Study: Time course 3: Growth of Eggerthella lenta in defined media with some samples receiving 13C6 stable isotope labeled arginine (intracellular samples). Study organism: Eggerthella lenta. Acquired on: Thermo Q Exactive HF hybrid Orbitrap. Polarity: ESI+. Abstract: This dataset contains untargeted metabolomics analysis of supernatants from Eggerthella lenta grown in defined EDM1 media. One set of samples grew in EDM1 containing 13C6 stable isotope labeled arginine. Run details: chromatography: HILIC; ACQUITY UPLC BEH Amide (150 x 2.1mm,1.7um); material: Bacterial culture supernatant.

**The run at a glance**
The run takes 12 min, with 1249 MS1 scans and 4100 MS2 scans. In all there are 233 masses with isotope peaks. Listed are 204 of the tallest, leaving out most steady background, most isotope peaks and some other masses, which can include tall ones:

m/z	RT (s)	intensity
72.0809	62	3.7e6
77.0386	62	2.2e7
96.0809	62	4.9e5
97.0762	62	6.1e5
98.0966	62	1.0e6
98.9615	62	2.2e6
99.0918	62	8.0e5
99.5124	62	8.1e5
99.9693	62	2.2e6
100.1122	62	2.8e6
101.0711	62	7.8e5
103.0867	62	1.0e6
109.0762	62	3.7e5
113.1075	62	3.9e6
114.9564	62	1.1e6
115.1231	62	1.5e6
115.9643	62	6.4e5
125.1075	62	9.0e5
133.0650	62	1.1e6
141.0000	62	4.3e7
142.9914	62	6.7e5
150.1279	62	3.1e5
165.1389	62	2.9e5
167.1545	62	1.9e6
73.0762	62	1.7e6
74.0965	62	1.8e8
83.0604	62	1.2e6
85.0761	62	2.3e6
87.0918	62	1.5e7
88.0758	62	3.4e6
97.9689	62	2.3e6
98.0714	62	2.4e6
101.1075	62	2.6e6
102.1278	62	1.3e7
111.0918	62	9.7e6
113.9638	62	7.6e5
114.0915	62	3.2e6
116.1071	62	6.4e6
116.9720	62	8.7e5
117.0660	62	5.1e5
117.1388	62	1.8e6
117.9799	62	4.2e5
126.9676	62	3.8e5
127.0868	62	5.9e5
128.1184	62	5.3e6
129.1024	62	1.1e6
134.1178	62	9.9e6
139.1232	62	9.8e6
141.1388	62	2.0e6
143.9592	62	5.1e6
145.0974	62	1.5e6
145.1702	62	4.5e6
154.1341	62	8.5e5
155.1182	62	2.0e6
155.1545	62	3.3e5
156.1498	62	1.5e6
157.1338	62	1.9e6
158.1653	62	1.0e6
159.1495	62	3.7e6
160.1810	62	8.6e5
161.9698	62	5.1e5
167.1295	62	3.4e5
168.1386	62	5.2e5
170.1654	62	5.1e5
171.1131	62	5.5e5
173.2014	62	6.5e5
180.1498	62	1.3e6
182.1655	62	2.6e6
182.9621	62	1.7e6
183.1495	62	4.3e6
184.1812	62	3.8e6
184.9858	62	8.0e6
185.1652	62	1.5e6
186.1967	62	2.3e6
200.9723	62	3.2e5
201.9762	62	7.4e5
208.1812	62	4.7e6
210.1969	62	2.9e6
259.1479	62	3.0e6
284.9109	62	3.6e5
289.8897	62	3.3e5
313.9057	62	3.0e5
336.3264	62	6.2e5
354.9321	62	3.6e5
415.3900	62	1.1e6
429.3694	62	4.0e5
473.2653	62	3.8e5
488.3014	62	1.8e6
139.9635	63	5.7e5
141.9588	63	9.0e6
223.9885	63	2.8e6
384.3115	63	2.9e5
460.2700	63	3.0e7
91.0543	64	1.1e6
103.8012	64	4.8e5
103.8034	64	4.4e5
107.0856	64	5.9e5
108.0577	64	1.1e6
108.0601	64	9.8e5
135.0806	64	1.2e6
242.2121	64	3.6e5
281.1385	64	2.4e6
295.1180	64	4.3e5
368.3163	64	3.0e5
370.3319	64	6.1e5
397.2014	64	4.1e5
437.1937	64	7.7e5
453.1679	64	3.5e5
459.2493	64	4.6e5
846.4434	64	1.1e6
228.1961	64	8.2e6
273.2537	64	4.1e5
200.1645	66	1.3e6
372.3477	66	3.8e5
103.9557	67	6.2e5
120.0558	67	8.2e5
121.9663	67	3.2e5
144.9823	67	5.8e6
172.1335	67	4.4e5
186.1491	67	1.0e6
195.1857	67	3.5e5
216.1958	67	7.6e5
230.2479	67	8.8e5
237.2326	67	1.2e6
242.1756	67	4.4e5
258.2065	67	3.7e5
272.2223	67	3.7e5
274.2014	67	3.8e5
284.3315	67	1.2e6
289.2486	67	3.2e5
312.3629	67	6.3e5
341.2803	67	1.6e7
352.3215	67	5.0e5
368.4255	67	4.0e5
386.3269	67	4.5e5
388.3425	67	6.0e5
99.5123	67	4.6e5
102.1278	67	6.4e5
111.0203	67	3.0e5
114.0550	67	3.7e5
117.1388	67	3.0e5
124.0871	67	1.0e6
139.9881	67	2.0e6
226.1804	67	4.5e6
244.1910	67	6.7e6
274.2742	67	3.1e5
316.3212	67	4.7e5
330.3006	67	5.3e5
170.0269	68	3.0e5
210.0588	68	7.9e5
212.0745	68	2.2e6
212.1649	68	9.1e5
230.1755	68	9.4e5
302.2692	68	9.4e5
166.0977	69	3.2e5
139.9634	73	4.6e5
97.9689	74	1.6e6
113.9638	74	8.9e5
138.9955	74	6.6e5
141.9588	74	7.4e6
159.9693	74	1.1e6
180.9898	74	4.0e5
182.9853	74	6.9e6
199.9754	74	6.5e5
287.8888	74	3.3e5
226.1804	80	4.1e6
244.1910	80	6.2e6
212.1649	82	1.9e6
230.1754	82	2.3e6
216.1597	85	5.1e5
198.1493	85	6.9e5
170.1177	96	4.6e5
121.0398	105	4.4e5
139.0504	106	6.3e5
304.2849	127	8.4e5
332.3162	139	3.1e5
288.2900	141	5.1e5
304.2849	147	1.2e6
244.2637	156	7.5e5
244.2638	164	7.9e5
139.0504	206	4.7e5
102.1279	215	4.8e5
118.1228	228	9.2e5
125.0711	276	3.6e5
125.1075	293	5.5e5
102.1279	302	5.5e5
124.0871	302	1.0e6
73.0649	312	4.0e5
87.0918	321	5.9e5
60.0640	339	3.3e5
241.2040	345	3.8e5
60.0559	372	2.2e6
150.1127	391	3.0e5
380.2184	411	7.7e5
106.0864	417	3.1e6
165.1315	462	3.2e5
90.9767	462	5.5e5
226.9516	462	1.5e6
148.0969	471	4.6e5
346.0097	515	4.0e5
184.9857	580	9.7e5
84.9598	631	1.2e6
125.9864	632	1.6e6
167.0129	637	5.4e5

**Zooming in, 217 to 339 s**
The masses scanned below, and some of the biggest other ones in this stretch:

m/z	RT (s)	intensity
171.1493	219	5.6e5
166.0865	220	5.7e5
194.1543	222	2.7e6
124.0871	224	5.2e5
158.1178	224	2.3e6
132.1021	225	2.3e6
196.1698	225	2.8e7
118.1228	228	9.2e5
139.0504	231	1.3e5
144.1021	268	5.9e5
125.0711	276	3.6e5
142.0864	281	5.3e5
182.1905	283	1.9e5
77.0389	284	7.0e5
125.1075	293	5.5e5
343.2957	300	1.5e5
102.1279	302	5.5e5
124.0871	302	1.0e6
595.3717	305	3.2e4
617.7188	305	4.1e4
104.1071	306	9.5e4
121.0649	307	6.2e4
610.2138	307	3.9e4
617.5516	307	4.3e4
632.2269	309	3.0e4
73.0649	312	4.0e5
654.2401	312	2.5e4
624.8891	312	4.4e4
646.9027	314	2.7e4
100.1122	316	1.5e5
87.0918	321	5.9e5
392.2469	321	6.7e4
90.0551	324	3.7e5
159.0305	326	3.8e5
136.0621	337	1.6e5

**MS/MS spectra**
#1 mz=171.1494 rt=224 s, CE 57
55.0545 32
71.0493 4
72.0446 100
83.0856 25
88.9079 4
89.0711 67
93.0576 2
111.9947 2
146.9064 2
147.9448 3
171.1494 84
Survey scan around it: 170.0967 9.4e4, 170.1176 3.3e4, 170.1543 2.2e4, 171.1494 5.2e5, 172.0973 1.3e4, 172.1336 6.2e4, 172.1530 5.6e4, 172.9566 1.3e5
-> Ion C9H19N2O+, likely [M+H]+ of C9H18N2O; structure open.
Peaks: 171.1494 C9H19N2O+ precursor; 89.0711 C3H9N2O+ loss of C6H10; 83.0856 C6H11+ loss of C3H8N2O; 72.0446 C3H6NO+ loss of C6H13N; 71.0493 C4H7O+; 55.0545 C4H7+
Structure candidates for C9H18N2O [M+H]+, most likely first: 3-Cyclohexyl-1,1-dimethylurea, CN(C)C(=O)NC1CCCCC1 36%; other 64%

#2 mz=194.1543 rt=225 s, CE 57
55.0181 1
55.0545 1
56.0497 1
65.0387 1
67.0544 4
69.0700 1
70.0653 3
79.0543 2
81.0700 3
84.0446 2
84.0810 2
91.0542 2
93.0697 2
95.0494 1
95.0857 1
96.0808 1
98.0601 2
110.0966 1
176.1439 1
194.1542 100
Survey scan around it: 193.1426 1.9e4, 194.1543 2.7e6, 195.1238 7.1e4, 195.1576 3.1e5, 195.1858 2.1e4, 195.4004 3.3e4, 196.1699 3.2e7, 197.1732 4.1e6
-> Ion C12H20NO+, likely [M+H]+ of C12H19NO; structure open.
Peaks: 194.1542 C12H20NO+ precursor; 176.1439 C12H18N+ loss of H2O; 110.0966 C7H12N+ loss of C5H8O; 98.0601 C5H8NO+ loss of C7H12; 96.0808 C6H10N+ loss of C6H10O; 95.0857 C7H11+ loss of C5H9NO; 95.0494 C6H7O+ loss of C6H13N; 93.0697 C7H9+; 91.0542 C7H7+; 84.0810 C5H10N+; 84.0446 C4H6NO+; 81.0700 C6H9+; 79.0543 C6H7+; 70.0653 C4H8N+; 69.0700 C5H9+; 67.0544 C5H7+; 65.0387 C5H5+; 56.0497 C3H6N+; 55.0545 C4H7+; 55.0181 C3H3O+
Structure candidates for C12H19NO [M+H]+, most likely first: 1-azatricyclo[7.3.1.05,13]tridecan-2-one, O=C1CCC2CCCC3CCCN1C32 15%; 4-methyl-9-azatricyclo[7.3.0.03,5]dodecan-8-one, CC1C2CCC(=O)N3CCCC3CC12 6%; C=CCC1CCCC(=O)N2CCCC12 5%; other 74%

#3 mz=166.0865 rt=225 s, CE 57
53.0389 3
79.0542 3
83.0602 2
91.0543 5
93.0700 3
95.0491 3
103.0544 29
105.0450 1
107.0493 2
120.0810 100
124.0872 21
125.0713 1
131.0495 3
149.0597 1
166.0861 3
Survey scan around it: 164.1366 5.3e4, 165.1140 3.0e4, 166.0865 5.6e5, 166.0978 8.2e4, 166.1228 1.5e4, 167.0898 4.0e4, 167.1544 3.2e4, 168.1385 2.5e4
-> [M+H]+ of C9H11NO2: Phenylalanine, NC(Cc1ccccc1)C(=O)O.
Peaks: 166.0861 C9H12NO2+ precursor; 120.0810 C8H10N+ phenylalanine immonium; 103.0544 C8H7+ loss of CH5NO2; 91.0543 C7H7+ benzyl/tropylium
Structure candidates for C9H11NO2 [M+H]+, most likely first: Phenylalanine, NC(Cc1ccccc1)C(=O)O 96%; other 4%

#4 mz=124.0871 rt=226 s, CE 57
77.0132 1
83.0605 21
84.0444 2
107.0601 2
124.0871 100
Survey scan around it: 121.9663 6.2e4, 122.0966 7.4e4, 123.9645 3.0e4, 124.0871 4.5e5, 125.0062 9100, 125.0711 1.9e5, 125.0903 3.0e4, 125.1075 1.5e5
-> The ion is C6H10N3+.
Peaks: 124.0871 C6H10N3+ precursor; 107.0601 C6H7N2+ loss of NH3; 83.0605 C4H7N2+ loss of C2H3N

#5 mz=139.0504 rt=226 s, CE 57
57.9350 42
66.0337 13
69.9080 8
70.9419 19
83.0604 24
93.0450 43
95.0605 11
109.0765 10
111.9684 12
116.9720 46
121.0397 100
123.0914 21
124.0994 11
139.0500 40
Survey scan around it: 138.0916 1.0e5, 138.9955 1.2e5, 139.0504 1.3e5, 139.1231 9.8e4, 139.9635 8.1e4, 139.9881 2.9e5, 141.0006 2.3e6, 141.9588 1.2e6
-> Ion C6H7N2O2+, likely [M+H]+ of C6H6N2O2; structure open.
Peaks: 139.0500 C6H7N2O2+ precursor; 121.0397 C6H5N2O+ loss of H2O; 95.0605 C5H7N2+ loss of CO2; 93.0450 C5H5N2+ loss of CH2O2; 83.0604 C4H7N2+ loss of C2O2; 66.0337 C4H4N+ loss of C2H3NO2
Structure candidates for C6H6N2O2 [M+H]+, most likely first: Urocanic acid, O=C(O)C=Cc1cnc[nH]1 39%; 2-aminonicotinic acid, Nc1ncccc1C(=O)O 5%; 4-aminonicotinic acid, Nc1ccncc1C(=O)O 4%; other 52%

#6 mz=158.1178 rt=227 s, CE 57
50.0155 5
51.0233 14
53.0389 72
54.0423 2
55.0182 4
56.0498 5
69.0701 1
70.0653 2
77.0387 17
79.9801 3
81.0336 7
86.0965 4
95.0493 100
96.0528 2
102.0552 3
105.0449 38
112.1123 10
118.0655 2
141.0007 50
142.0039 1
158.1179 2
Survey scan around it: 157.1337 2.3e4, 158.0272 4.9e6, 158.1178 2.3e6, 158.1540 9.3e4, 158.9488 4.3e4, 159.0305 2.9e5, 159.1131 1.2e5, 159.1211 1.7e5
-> The ion is C8H16NO2+.
Peaks: 158.1179 C8H16NO2+ precursor; 112.1123 C7H14N+ loss of CH2O2; 95.0493 C6H7O+; 81.0336 C5H5O+; 77.0387 C6H5+; 56.0498 C3H6N+; 53.0389 C4H5+; 51.0233 C4H3+

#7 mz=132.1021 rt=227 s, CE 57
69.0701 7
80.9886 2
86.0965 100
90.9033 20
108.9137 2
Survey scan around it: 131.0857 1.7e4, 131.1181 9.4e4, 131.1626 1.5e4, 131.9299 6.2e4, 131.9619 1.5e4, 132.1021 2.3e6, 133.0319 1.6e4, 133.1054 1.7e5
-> Ion C6H14NO2+, likely [M+H]+ of C6H13NO2; structure open.
Peaks: 86.0965 C5H12N+ loss of CH2O2; 69.0701 C5H9+ loss of CH5NO2

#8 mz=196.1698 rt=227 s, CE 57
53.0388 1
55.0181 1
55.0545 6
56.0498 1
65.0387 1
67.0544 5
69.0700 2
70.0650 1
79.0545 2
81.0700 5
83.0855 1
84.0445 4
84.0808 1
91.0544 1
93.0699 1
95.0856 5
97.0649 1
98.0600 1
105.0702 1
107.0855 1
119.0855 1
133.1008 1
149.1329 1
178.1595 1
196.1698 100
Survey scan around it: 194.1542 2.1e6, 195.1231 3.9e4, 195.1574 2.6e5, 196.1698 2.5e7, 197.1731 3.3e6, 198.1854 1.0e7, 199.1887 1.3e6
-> Ion C12H22NO+, likely [M+H]+ of C12H21NO; structure open.
Peaks: 196.1698 C12H22NO+ precursor; 178.1595 C12H20N+ loss of H2O; 149.1329 C11H17+ loss of CH5NO; 133.1008 C10H13+; 119.0855 C9H11+; 107.0855 C8H11+ loss of C4H11NO; 105.0702 C8H9+; 98.0600 C5H8NO+ loss of C7H14; 97.0649 C6H9O+ loss of C6H13N; 95.0856 C7H11+; 93.0699 C7H9+; 91.0544 C7H7+; 84.0808 C5H10N+; 84.0445 C4H6NO+; 83.0855 C6H11+; 81.0700 C6H9+; 79.0545 C6H7+; 70.0650 C4H8N+; 69.0700 C5H9+; 67.0544 C5H7+; 65.0387 C5H5+; 56.0498 C3H6N+; 55.0545 C4H7+; 55.0181 C3H3O+; 53.0388 C4H5+
Structure candidates for C12H21NO [M+H]+, most likely first: 5-[(E)-oct-1-enyl]pyrrolidin-2-one, CCCCCCC=CC1CCC(=O)N1 16%; other 84%

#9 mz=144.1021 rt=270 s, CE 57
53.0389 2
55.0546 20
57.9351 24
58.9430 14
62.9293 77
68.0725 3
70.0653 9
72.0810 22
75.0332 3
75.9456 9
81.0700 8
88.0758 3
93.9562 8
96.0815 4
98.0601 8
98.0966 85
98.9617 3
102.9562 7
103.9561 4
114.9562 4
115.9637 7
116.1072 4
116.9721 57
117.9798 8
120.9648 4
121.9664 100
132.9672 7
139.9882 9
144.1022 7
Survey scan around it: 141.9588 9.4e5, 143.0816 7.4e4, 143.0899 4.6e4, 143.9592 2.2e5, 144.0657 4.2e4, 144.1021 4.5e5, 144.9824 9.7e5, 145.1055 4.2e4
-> The ion is C7H14NO2+. Some main peaks are unassigned, so the spectrum may be mixed.

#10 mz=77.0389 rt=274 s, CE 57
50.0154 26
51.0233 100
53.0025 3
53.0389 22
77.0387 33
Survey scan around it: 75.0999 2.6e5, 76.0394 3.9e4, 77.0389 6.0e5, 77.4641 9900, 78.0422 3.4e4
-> The ion is C6H5+.
Peaks: 77.0387 C6H5+ precursor; 51.0233 C4H3+ loss of C2H2; 50.0154 C4H2+•

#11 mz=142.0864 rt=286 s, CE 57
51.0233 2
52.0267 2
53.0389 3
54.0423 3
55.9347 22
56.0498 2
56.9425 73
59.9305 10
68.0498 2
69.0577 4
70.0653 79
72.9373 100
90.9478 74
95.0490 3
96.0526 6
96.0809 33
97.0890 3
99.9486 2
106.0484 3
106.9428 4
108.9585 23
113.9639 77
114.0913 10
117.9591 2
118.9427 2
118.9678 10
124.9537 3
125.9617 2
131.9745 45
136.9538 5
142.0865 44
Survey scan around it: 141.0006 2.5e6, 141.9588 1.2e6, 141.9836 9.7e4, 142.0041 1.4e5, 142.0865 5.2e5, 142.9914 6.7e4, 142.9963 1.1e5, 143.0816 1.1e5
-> Tentative composition C7H12NO2+. Some main peaks are unassigned, so the spectrum may be mixed. The spectrum may be mixed.

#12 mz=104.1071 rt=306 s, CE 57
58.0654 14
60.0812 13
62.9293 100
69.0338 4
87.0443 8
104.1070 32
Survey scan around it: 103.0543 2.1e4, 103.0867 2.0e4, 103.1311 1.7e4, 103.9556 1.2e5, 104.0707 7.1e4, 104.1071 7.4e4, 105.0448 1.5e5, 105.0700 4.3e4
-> [M]+ of C5H14NO, probably Choline, C[N+](C)(C)CCO. Some main peaks are unassigned, so the spectrum may be mixed. The spectrum may be mixed.

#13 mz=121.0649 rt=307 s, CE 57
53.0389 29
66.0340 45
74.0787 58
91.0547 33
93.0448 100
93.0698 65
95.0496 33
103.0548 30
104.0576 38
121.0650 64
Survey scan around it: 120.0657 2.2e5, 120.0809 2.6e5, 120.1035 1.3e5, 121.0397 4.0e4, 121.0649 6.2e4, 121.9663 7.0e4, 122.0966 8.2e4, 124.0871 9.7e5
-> The ion is C8H9O+. The spectrum may be mixed.

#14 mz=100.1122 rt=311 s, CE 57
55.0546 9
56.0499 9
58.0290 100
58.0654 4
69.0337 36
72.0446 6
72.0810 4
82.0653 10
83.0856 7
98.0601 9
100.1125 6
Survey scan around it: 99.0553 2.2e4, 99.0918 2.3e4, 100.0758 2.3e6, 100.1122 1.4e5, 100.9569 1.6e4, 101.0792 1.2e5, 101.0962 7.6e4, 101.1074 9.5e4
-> The ion is C6H14N+. The spectrum may be mixed.

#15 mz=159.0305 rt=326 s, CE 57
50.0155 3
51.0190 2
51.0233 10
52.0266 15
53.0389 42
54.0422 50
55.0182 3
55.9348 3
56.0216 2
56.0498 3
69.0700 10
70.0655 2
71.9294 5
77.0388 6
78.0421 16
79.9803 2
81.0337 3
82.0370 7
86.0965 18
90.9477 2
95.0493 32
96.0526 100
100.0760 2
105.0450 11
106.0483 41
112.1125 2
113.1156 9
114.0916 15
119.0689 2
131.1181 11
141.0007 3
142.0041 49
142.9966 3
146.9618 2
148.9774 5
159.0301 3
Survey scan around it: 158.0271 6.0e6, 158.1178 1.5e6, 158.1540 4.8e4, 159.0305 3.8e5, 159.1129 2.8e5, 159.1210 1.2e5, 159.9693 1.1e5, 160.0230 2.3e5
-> The ion is C6H8NO2S+. The selected precursor is its M+1 isotope peak. The spectrum may be mixed.

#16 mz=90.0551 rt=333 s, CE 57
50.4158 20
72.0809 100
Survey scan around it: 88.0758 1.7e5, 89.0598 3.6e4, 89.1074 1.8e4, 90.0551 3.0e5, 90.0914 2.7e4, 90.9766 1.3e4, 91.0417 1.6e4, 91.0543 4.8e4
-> The ion is C3H8NO2+. A better scan would help confirm this. Some main peaks are unassigned, so the spectrum may be mixed.

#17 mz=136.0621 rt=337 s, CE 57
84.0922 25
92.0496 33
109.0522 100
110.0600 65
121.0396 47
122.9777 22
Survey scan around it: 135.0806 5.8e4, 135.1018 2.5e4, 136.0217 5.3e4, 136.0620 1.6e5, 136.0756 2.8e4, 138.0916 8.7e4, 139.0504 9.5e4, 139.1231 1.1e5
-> Tentative composition C5H6N5+. A better scan would help confirm this.

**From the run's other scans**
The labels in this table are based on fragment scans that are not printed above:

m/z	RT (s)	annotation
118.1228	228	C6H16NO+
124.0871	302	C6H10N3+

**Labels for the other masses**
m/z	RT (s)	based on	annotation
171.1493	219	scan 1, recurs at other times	probably C9H18N2O [M+H]+ (perhaps background, or a peak's tail)
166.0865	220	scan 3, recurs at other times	Phenylalanine, C9H11NO2 [M+H]+ (perhaps background, or a peak's tail)
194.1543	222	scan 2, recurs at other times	probably C12H19NO [M+H]+ (perhaps background, or a peak's tail)
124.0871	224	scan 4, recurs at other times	C6H10N3+ (perhaps background, or a peak's tail)
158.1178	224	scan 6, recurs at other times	C8H16NO2+ (perhaps background, or a peak's tail)
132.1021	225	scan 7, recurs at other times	probably C6H13NO2 [M+H]+ (perhaps background, or a peak's tail)
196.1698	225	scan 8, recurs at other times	probably C12H21NO [M+H]+ (perhaps background, or a peak's tail)
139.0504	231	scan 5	probably C6H6N2O2 [M+H]+
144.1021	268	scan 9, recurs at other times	probably C7H14NO2+ (the spectrum may be mixed) (perhaps background, or a peak's tail)
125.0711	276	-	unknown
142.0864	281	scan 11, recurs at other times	tentatively C7H12NO2+ (the spectrum may be mixed) (perhaps background, or a peak's tail)
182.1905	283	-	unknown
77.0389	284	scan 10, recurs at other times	C6H5+ (perhaps background, or a peak's tail)
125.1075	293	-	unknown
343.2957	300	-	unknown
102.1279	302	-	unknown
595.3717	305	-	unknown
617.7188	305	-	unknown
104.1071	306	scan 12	likely Choline, C5H14NO [M]+ (the spectrum may be mixed)
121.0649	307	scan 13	probably C8H9O+ (the spectrum may be mixed)
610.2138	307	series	probably an ethoxylated polymer, one of a series 44.026 Da apart in neutral mass
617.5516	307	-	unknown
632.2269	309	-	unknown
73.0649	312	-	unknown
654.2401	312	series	probably an ethoxylated polymer, one of a series 44.026 Da apart in neutral mass
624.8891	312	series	probably an ethoxylated polymer, one of a series 44.026 Da apart in neutral mass
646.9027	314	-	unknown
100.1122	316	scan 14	probably C6H14N+ (the spectrum may be mixed)
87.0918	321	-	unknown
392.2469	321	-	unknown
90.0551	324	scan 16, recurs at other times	probably C3H8NO2+ (the spectrum may be mixed) (perhaps background, or a peak's tail)
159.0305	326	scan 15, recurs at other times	perhaps an isotope peak of C6H8NO2S+ (perhaps background, or a peak's tail)
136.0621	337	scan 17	tentatively C5H6N5+